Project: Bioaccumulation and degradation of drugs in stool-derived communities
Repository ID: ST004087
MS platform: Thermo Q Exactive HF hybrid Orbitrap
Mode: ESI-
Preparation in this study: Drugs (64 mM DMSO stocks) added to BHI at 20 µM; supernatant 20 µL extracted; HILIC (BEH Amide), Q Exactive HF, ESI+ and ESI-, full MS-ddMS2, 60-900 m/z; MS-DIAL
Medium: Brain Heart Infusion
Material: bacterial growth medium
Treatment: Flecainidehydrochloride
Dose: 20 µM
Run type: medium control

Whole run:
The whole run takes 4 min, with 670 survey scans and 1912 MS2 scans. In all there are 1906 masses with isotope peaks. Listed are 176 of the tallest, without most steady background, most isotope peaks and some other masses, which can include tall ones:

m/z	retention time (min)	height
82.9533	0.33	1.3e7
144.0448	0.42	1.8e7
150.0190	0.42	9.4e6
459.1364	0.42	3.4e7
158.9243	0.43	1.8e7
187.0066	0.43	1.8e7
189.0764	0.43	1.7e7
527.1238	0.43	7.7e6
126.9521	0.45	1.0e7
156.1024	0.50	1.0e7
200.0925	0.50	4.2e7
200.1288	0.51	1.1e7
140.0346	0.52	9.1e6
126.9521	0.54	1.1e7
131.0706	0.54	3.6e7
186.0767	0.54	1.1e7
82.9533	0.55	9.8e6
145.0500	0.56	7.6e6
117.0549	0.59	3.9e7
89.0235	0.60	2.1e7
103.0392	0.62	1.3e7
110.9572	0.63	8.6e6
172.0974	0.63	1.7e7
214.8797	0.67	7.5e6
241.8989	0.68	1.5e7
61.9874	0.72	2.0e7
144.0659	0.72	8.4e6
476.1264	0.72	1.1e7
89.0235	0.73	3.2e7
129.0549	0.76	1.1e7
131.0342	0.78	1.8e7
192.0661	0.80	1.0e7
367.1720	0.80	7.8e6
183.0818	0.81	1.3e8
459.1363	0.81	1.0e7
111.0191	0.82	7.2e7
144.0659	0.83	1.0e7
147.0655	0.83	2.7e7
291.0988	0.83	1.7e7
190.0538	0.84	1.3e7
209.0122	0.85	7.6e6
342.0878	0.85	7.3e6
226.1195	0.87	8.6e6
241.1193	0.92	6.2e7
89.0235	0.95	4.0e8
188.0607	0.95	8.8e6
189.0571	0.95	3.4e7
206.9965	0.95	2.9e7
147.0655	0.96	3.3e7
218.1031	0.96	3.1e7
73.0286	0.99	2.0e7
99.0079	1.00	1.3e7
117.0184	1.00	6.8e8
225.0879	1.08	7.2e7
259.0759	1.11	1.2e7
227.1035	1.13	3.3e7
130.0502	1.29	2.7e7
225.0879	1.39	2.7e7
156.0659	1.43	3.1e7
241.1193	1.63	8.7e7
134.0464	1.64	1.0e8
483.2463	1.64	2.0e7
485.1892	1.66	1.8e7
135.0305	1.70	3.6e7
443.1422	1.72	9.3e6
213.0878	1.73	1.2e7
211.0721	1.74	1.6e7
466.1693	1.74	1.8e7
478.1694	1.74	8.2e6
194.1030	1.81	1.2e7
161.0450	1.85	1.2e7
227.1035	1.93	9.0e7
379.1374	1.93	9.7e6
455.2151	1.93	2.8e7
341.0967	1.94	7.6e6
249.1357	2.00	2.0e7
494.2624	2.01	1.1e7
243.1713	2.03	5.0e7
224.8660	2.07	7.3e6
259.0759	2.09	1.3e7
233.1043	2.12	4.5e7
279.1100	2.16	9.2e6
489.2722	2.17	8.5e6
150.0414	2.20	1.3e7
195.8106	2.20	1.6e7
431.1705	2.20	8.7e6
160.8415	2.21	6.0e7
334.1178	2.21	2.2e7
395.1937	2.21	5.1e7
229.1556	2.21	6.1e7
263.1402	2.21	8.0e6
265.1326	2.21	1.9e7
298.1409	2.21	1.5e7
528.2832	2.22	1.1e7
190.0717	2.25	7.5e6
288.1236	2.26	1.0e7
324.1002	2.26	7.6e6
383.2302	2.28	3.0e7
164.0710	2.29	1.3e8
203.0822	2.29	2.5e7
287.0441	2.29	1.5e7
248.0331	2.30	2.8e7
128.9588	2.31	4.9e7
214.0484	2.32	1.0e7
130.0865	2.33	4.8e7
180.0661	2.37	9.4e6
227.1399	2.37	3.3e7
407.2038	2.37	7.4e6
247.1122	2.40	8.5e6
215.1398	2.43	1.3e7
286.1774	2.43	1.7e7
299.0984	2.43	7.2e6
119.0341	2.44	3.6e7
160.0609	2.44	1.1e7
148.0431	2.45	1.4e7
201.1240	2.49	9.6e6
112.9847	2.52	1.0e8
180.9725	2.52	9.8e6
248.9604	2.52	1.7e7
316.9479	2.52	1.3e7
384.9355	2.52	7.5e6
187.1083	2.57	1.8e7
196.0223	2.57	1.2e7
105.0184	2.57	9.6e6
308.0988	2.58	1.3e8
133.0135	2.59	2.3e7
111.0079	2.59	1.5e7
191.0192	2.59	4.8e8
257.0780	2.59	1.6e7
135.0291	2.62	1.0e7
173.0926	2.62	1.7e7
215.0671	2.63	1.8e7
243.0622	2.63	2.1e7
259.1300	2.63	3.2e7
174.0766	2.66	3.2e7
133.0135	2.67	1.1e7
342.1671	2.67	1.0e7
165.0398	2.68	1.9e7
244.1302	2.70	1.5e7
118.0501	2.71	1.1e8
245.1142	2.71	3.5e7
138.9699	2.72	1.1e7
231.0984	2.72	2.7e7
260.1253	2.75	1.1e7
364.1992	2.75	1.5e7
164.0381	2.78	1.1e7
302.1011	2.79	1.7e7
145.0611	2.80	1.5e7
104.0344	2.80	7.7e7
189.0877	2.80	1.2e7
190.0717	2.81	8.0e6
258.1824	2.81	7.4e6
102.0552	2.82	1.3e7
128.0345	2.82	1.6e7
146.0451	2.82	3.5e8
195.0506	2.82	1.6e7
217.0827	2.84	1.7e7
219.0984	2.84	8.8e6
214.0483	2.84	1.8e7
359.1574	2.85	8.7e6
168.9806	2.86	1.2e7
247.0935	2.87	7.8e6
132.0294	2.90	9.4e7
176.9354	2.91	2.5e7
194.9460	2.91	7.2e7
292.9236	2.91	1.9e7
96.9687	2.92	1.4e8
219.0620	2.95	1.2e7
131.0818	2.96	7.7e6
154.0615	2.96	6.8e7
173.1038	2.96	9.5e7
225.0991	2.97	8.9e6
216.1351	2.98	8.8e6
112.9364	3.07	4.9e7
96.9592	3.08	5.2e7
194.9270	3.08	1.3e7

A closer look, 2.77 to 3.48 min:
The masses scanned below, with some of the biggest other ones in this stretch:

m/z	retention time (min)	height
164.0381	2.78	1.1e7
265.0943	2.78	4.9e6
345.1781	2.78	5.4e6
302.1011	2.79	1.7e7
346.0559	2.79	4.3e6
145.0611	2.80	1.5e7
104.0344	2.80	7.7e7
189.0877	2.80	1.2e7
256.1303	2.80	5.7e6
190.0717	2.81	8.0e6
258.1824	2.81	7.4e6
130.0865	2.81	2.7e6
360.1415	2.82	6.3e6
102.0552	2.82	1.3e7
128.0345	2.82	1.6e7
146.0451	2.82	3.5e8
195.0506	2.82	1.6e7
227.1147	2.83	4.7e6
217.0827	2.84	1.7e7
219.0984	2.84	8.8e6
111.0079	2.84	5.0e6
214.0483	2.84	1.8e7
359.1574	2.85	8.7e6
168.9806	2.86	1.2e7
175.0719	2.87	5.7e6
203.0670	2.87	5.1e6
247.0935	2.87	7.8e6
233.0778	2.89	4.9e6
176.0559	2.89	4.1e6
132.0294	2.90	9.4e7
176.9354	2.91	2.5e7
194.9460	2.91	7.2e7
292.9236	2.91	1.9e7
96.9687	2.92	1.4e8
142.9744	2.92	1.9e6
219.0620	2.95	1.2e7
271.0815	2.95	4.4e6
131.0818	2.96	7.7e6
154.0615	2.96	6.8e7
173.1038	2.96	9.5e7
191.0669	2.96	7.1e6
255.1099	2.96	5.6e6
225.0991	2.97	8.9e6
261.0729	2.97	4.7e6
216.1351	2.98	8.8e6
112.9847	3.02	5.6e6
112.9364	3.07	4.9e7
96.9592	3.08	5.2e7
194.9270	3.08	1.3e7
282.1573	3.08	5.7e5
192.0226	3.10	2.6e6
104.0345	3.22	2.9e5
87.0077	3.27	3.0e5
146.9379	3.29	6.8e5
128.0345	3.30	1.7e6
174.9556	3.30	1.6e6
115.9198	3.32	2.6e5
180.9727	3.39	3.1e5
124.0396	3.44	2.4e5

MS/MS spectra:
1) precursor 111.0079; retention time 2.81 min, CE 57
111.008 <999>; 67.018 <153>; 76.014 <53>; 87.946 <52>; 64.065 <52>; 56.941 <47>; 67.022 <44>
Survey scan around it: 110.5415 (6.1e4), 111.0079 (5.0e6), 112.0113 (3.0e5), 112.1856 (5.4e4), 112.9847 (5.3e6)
Precursor loses CO2 to 67.018. Tentatively 3-Furoic acid, O=C(O)c1ccoc1 (C5H4O3, [M-H]-).

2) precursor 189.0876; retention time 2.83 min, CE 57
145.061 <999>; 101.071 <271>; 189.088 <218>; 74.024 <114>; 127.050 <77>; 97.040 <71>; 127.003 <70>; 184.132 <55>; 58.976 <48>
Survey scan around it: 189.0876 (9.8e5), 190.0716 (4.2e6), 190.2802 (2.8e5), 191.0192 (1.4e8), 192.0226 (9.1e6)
Tentatively alanyl-threonine, CC(N)C(=O)NC(C(=O)O)C(C)O or a related isomer (C7H14N2O4, [M-H]-). Estimated probability 0.67. Class: Carboxylic acids and derivatives.

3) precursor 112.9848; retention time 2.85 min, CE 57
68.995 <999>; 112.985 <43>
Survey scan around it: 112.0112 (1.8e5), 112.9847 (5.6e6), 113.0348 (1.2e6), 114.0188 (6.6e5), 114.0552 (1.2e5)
Precursor loses CO2 to 68.995. Likely Trifluoroacetic acid, O=C(O)C(F)(F)F (C2HF3O2, [M-H]-). Estimated probability 0.77. Class: Carboxylic acids and derivatives. A better scan would help confirm this.
Ranked candidates for C2HF3O2 [M-H]-: Trifluoroacetic acid, O=C(O)C(F)(F)F 77% | not listed 23%

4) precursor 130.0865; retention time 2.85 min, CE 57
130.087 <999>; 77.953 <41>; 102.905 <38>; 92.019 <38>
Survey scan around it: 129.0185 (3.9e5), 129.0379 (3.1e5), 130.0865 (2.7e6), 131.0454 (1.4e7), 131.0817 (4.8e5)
Tentative composition C6H12NO2-. May be an in-source fragment.

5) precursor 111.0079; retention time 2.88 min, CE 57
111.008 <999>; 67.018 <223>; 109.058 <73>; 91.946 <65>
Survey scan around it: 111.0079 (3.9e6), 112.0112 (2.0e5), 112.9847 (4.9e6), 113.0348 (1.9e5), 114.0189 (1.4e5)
Precursor loses CO2 to 67.018. Likely formula C5H4O3 ([M-H]-, ion C5H3O3-). Estimated probability 0.85.
Ranked candidates for C5H4O3 [M-H]-: 3-Furoic acid, O=C(O)c1ccoc1 36% | 2-Furoic acid, O=C(O)c1ccco1 6% | 5-oxo-2H-furan-3-carbaldehyde, O=CC1=CC(=O)OC1 3% | not listed 55%

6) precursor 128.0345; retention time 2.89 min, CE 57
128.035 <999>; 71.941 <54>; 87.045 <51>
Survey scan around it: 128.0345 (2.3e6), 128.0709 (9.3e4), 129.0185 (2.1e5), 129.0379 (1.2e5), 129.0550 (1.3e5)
Composition C5H6NO3-; not identified further. This ion alone may not settle the call.

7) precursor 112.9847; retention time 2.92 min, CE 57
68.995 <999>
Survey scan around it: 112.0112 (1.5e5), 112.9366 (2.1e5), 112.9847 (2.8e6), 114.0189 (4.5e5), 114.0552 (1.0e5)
Precursor loses CO2 to 68.995. Likely Trifluoroacetic acid, O=C(O)C(F)(F)F (C2HF3O2, [M-H]-). Estimated probability 0.81.
Ranked candidates for C2HF3O2 [M-H]-: Trifluoroacetic acid, O=C(O)C(F)(F)F 81% | not listed 19%

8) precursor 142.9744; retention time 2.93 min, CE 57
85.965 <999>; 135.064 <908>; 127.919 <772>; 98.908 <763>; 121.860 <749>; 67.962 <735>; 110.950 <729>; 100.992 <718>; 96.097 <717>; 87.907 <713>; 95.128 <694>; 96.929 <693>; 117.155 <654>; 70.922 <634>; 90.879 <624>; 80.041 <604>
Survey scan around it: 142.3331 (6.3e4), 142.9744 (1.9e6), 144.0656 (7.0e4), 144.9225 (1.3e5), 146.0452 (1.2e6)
Likely inorganic or metal-containing ion. Estimated probability 0.65.

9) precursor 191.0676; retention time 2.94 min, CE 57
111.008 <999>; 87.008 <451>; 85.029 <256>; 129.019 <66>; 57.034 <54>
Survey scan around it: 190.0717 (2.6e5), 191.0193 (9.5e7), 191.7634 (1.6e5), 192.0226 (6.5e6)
Tentative composition C6H11N2O5-. Estimated probability 0.80. The spectrum may be mixed.

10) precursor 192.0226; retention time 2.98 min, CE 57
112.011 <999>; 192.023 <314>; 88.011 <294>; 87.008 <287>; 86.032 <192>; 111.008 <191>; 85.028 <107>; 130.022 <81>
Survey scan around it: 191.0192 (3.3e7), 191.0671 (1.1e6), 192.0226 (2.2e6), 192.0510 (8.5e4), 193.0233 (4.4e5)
Composition C6H7O7-; not identified further. What was isolated is the M+1 isotope of that ion.

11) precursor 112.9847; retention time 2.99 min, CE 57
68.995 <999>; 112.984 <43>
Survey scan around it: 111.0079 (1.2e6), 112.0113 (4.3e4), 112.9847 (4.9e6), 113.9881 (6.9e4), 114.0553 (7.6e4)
Precursor loses CO2 to 68.995. Likely Trifluoroacetic acid, O=C(O)C(F)(F)F (C2HF3O2, [M-H]-). Estimated probability 0.77. Class: Carboxylic acids and derivatives. A better scan would help confirm this.
Ranked candidates for C2HF3O2 [M-H]-: Trifluoroacetic acid, O=C(O)C(F)(F)F 77% | not listed 23%

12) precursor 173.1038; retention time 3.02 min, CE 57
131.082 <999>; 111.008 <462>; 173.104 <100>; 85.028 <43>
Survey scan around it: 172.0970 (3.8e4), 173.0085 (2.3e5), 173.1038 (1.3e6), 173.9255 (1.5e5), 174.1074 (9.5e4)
Tentatively Arginine, NC(N)=NCCCC(N)C(=O)O (C6H14N4O2, [M-H]-). Estimated probability 0.66. Class: Carboxylic acids and derivatives.
Ranked candidates for C6H14N4O2 [M-H]-: Arginine, NC(N)=NCCCC(N)C(=O)O 66% | not listed 34%

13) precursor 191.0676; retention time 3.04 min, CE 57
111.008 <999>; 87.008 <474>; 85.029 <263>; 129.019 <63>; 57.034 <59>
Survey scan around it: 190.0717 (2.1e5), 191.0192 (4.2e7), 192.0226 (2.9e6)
Tentative composition C6H11N2O5-. Estimated probability 0.80. The spectrum may be mixed.

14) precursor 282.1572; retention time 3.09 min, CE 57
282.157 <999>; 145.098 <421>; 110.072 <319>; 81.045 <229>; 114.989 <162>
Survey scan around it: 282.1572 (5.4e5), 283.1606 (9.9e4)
Likely formula C12H21N5O3 ([M-H]-, ion C12H20N5O3-). Estimated probability 0.98. Class: Carboxylic acids and derivatives.
Ranked candidates for C12H21N5O3 [M-H]-: Histidinyl-Lysine, NCCCCC(NC(=O)C(N)Cc1c[nH]cn1)C(=O)O 21% | lysylhistidine, NCCCCC(N)C(=O)NC(Cc1cnc[nH]1)C(=O)O 13% | NC(CCCCNC(=O)C(N)Cc1cnc[nH]1)C(=O)O (in silico) 7% | not listed 59%

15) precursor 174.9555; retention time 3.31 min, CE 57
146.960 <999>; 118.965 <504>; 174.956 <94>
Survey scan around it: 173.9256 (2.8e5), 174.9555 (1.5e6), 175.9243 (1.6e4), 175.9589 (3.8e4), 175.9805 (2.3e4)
Likely inorganic or metal-containing ion. A better scan would help confirm this. Estimated probability 0.78.

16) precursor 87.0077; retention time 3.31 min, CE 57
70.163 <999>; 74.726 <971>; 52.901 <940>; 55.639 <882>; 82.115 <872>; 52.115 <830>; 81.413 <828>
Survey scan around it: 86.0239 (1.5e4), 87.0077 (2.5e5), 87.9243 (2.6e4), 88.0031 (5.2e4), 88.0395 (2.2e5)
Tentative composition C3H3O3-. This ion alone may not settle the call. Much of the strong signal is not assigned to this ion.

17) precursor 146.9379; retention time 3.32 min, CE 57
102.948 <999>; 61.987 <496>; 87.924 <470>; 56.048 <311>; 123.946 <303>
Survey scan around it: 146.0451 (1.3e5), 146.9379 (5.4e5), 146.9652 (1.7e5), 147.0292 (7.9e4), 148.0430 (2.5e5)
Likely inorganic or metal-containing ion. Estimated probability 0.80.

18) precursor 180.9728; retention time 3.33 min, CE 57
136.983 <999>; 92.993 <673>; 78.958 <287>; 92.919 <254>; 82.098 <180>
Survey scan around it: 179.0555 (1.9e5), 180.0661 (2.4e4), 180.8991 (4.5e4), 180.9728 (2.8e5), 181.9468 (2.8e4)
Likely inorganic or metal-containing ion. Estimated probability 0.80.

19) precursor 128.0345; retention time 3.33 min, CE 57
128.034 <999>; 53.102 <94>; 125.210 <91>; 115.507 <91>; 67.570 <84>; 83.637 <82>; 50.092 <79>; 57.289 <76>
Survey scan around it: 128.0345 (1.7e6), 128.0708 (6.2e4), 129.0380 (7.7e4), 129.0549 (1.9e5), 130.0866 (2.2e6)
Composition C5H6NO3-; not identified further. A better scan would help confirm this.

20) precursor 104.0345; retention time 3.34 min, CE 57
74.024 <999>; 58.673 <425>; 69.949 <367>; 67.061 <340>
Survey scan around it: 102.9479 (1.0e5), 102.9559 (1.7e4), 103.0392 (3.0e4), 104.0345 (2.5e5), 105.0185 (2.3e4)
Precursor loses CH2O to 74.024. Likely formula C3H7NO3 ([M-H]-, ion C3H6NO3-). Much of the strong signal is not assigned to this ion.

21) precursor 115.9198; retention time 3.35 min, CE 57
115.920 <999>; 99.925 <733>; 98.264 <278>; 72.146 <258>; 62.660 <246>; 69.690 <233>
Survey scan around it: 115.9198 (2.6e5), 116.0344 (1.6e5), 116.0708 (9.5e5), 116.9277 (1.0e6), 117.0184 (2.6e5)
Likely inorganic or metal-containing ion. A better scan would help confirm this. Estimated probability 0.78. The spectrum may be mixed.

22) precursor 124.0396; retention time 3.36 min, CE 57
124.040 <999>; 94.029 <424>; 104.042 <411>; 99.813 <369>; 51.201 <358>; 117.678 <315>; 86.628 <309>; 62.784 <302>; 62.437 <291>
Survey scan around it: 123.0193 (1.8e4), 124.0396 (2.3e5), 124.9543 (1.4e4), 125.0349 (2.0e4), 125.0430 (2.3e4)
Precursor loses CH2O to 94.029. Composition C6H6NO2-; not identified further. A better scan would help confirm this. Much of the strong signal is not assigned to this ion.

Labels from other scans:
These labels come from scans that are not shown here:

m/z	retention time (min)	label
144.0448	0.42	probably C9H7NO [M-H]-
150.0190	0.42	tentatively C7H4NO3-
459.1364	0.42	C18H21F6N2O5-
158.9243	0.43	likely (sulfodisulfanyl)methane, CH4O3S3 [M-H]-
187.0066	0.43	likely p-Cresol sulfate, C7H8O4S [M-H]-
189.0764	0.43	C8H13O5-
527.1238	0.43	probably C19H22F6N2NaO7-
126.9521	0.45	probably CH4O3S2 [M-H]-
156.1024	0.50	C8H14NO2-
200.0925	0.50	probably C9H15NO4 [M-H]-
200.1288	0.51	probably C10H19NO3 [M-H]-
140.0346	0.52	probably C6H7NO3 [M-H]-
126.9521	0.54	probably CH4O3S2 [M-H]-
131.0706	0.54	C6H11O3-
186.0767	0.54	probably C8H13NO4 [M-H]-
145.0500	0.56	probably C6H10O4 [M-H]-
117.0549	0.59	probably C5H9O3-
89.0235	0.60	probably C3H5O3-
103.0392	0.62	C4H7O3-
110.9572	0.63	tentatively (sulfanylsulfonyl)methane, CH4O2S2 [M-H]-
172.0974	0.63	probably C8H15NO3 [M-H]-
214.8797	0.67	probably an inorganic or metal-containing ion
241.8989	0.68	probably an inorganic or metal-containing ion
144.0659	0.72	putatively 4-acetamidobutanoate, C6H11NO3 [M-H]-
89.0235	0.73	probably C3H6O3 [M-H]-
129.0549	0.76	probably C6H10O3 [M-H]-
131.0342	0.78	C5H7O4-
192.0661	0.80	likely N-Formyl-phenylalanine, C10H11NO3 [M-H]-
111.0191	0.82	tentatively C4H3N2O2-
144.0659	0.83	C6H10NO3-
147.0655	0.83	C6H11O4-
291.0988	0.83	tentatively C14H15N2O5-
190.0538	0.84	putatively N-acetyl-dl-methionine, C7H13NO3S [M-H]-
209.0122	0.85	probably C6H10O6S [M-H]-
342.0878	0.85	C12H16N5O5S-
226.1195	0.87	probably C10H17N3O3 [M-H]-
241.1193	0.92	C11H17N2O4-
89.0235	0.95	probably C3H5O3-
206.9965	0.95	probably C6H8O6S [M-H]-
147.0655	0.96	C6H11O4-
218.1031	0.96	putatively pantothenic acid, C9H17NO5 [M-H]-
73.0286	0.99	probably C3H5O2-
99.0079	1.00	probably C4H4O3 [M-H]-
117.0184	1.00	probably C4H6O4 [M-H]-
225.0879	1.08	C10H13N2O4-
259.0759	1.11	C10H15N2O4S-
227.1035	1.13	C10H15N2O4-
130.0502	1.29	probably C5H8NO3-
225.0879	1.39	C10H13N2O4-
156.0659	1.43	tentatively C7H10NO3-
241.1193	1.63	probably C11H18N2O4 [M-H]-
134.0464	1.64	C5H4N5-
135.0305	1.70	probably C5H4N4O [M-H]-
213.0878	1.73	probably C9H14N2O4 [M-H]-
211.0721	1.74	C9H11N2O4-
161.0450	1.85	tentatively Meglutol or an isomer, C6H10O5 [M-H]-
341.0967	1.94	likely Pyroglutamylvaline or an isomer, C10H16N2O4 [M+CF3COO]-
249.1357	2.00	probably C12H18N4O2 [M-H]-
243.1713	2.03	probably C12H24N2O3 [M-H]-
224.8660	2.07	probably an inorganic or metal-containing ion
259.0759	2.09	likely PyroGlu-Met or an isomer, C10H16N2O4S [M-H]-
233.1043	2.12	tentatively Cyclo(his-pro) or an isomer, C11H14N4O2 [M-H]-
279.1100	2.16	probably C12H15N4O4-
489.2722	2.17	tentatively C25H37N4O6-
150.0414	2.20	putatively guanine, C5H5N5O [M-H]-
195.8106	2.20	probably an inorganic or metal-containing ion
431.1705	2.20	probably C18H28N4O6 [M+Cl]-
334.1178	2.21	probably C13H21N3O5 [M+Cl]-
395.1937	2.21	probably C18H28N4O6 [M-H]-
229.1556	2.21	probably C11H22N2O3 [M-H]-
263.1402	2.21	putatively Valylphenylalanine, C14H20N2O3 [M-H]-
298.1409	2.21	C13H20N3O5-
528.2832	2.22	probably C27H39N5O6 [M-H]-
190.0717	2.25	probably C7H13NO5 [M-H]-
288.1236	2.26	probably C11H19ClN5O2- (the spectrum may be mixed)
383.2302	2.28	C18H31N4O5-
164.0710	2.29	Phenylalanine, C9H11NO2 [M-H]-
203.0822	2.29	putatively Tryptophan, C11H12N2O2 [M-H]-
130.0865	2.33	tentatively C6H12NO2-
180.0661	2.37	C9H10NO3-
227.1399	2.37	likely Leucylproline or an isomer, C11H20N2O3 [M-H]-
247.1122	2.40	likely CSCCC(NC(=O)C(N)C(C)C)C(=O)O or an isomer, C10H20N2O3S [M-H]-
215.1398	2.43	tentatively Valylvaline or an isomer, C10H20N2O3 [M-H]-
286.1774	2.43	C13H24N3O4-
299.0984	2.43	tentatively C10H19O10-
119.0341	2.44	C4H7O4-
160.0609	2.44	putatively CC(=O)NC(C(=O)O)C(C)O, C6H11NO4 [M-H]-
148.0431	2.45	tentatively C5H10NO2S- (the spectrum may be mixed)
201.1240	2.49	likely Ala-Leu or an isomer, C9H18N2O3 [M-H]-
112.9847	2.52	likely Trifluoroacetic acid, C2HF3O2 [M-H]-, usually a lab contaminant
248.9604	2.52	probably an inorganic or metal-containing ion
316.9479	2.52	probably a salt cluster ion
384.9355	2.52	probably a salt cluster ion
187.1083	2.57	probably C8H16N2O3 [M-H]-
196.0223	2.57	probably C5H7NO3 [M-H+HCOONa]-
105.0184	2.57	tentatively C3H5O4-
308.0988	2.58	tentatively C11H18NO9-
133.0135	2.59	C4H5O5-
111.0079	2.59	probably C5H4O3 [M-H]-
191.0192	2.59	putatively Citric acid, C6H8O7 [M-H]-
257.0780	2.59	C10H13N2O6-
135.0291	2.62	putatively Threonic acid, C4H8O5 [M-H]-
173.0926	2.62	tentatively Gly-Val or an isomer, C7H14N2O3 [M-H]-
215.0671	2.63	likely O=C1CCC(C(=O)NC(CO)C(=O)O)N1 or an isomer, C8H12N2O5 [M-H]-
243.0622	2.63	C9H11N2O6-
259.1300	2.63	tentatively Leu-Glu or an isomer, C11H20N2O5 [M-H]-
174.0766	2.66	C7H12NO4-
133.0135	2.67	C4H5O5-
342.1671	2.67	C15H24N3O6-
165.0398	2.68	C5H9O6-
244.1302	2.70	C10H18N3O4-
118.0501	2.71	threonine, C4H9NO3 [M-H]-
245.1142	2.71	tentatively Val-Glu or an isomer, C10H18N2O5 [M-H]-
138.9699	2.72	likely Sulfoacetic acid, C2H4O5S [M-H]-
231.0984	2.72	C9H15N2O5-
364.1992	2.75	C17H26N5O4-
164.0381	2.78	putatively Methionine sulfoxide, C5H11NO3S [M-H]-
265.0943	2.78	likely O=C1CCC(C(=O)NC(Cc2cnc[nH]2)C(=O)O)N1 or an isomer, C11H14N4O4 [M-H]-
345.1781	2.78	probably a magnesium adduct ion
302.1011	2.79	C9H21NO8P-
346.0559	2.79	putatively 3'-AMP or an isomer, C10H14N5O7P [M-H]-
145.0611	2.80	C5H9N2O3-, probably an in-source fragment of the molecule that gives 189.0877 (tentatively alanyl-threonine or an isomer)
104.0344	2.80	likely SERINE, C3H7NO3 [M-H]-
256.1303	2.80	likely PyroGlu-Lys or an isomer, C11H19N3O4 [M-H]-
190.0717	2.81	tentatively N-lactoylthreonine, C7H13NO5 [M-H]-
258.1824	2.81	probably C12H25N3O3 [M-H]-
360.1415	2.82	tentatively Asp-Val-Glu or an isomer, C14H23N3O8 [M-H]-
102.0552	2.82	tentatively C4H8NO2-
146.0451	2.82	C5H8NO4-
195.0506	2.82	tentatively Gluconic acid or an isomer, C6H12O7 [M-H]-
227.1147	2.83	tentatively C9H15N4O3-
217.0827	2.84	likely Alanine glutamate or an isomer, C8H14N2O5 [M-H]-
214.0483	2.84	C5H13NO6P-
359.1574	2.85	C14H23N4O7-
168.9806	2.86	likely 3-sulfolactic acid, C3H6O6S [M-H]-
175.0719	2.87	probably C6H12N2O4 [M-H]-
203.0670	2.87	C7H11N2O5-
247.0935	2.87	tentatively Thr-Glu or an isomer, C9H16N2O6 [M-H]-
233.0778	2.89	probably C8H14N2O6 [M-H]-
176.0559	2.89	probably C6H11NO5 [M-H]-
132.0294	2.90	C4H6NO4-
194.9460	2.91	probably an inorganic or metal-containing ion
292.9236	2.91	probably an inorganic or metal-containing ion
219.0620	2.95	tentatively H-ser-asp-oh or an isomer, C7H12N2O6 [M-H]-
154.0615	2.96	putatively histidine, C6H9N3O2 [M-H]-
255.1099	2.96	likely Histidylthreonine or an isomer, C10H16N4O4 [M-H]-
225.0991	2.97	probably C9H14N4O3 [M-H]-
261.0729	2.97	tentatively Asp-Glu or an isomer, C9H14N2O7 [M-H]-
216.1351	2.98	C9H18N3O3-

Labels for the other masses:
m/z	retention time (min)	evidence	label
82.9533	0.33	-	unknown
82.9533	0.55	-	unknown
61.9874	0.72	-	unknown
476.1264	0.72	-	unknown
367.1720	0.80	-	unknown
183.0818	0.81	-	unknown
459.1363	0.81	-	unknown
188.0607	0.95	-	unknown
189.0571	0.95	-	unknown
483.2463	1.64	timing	probably [2M-H]- of the molecule that gives 241.1193 (C11H18N2O4)
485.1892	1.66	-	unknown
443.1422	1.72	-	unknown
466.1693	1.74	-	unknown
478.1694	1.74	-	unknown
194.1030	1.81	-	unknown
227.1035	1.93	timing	probably [M-H]- of the molecule that gives 341.0967 (likely Pyroglutamylvaline or an isomer)
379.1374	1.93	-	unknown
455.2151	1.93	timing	probably [2M-H]- of the molecule that gives 341.0967 (likely Pyroglutamylvaline or an isomer)
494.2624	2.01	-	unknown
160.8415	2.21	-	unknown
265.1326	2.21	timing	probably [M+Cl]- of the molecule that gives 229.1556 (C11H22N2O3)
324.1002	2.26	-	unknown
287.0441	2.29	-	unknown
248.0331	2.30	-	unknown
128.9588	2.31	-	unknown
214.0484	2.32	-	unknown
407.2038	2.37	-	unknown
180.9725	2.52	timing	probably [M-H+HCOONa]- of the molecule that gives 112.9847 (likely Trifluoroacetic acid), usually a lab contaminant
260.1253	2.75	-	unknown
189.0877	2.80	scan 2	tentatively alanyl-threonine or an isomer, C7H14N2O4 [M-H]-
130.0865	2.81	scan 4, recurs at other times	tentatively C6H12NO2- (perhaps background, or a peak's tail)
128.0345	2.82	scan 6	probably C5H6NO3-
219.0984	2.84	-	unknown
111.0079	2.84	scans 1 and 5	tentatively 3-Furoic acid, C5H4O3 [M-H]-
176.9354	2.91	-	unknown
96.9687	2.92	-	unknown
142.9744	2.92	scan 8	probably an inorganic or metal-containing ion
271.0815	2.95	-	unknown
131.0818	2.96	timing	probably an in-source fragment of the molecule that gives 173.1038 (tentatively Arginine)
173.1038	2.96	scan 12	tentatively Arginine, C6H14N4O2 [M-H]-
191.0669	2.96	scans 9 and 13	tentatively C6H11N2O5- (the spectrum may be mixed)
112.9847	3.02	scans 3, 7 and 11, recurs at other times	likely Trifluoroacetic acid, C2HF3O2 [M-H]-, usually a lab contaminant (perhaps background, or a peak's tail)
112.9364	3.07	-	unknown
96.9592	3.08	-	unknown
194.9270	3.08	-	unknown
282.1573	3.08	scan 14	probably C12H21N5O3 [M-H]-
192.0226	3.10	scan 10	perhaps an isotope peak of C6H7O7-
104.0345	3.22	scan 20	probably C3H7NO3 [M-H]- (the spectrum may be mixed)
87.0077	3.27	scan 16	tentatively C3H3O3- (the spectrum may be mixed)
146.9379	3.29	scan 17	probably an inorganic or metal-containing ion
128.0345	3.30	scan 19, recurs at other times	probably C5H6NO3- (perhaps background, or a peak's tail)
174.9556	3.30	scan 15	probably an inorganic or metal-containing ion
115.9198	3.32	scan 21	probably an inorganic or metal-containing ion
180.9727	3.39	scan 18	probably an inorganic or metal-containing ion
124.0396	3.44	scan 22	probably C6H6NO2- (the spectrum may be mixed)

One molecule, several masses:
- At 1.63 min, 2 masses probably come from one molecule, C11H18N2O4: 241.1193 [M-H]- and 483.2463 [2M-H]-.
- At 1.94 min, 3 masses probably come from one molecule, likely Pyroglutamylvaline or an isomer (C10H16N2O4): 341.0967 [M+CF3COO]-, 227.1035 [M-H]- and 455.2151 [2M-H]-.
- At 2.21 min, 2 masses probably come from one molecule, C11H22N2O3: 229.1556 [M-H]- and 265.1326 [M+Cl]-.
- At 2.52 min, 2 masses probably come from one molecule, likely Trifluoroacetic acid (C2HF3O2), usually a lab contaminant: 112.9847 [M-H]- and 180.9725 [M-H+HCOONa]-.
- At 2.80 min, 2 masses probably come from one molecule, tentatively alanyl-threonine or an isomer (C7H14N2O4): 189.0877 [M-H]- and 145.0611 fragment.
- At 2.96 min, 2 masses probably come from one molecule, tentatively Arginine (C6H14N4O2): 173.1038 [M-H]- and 131.0818 fragment.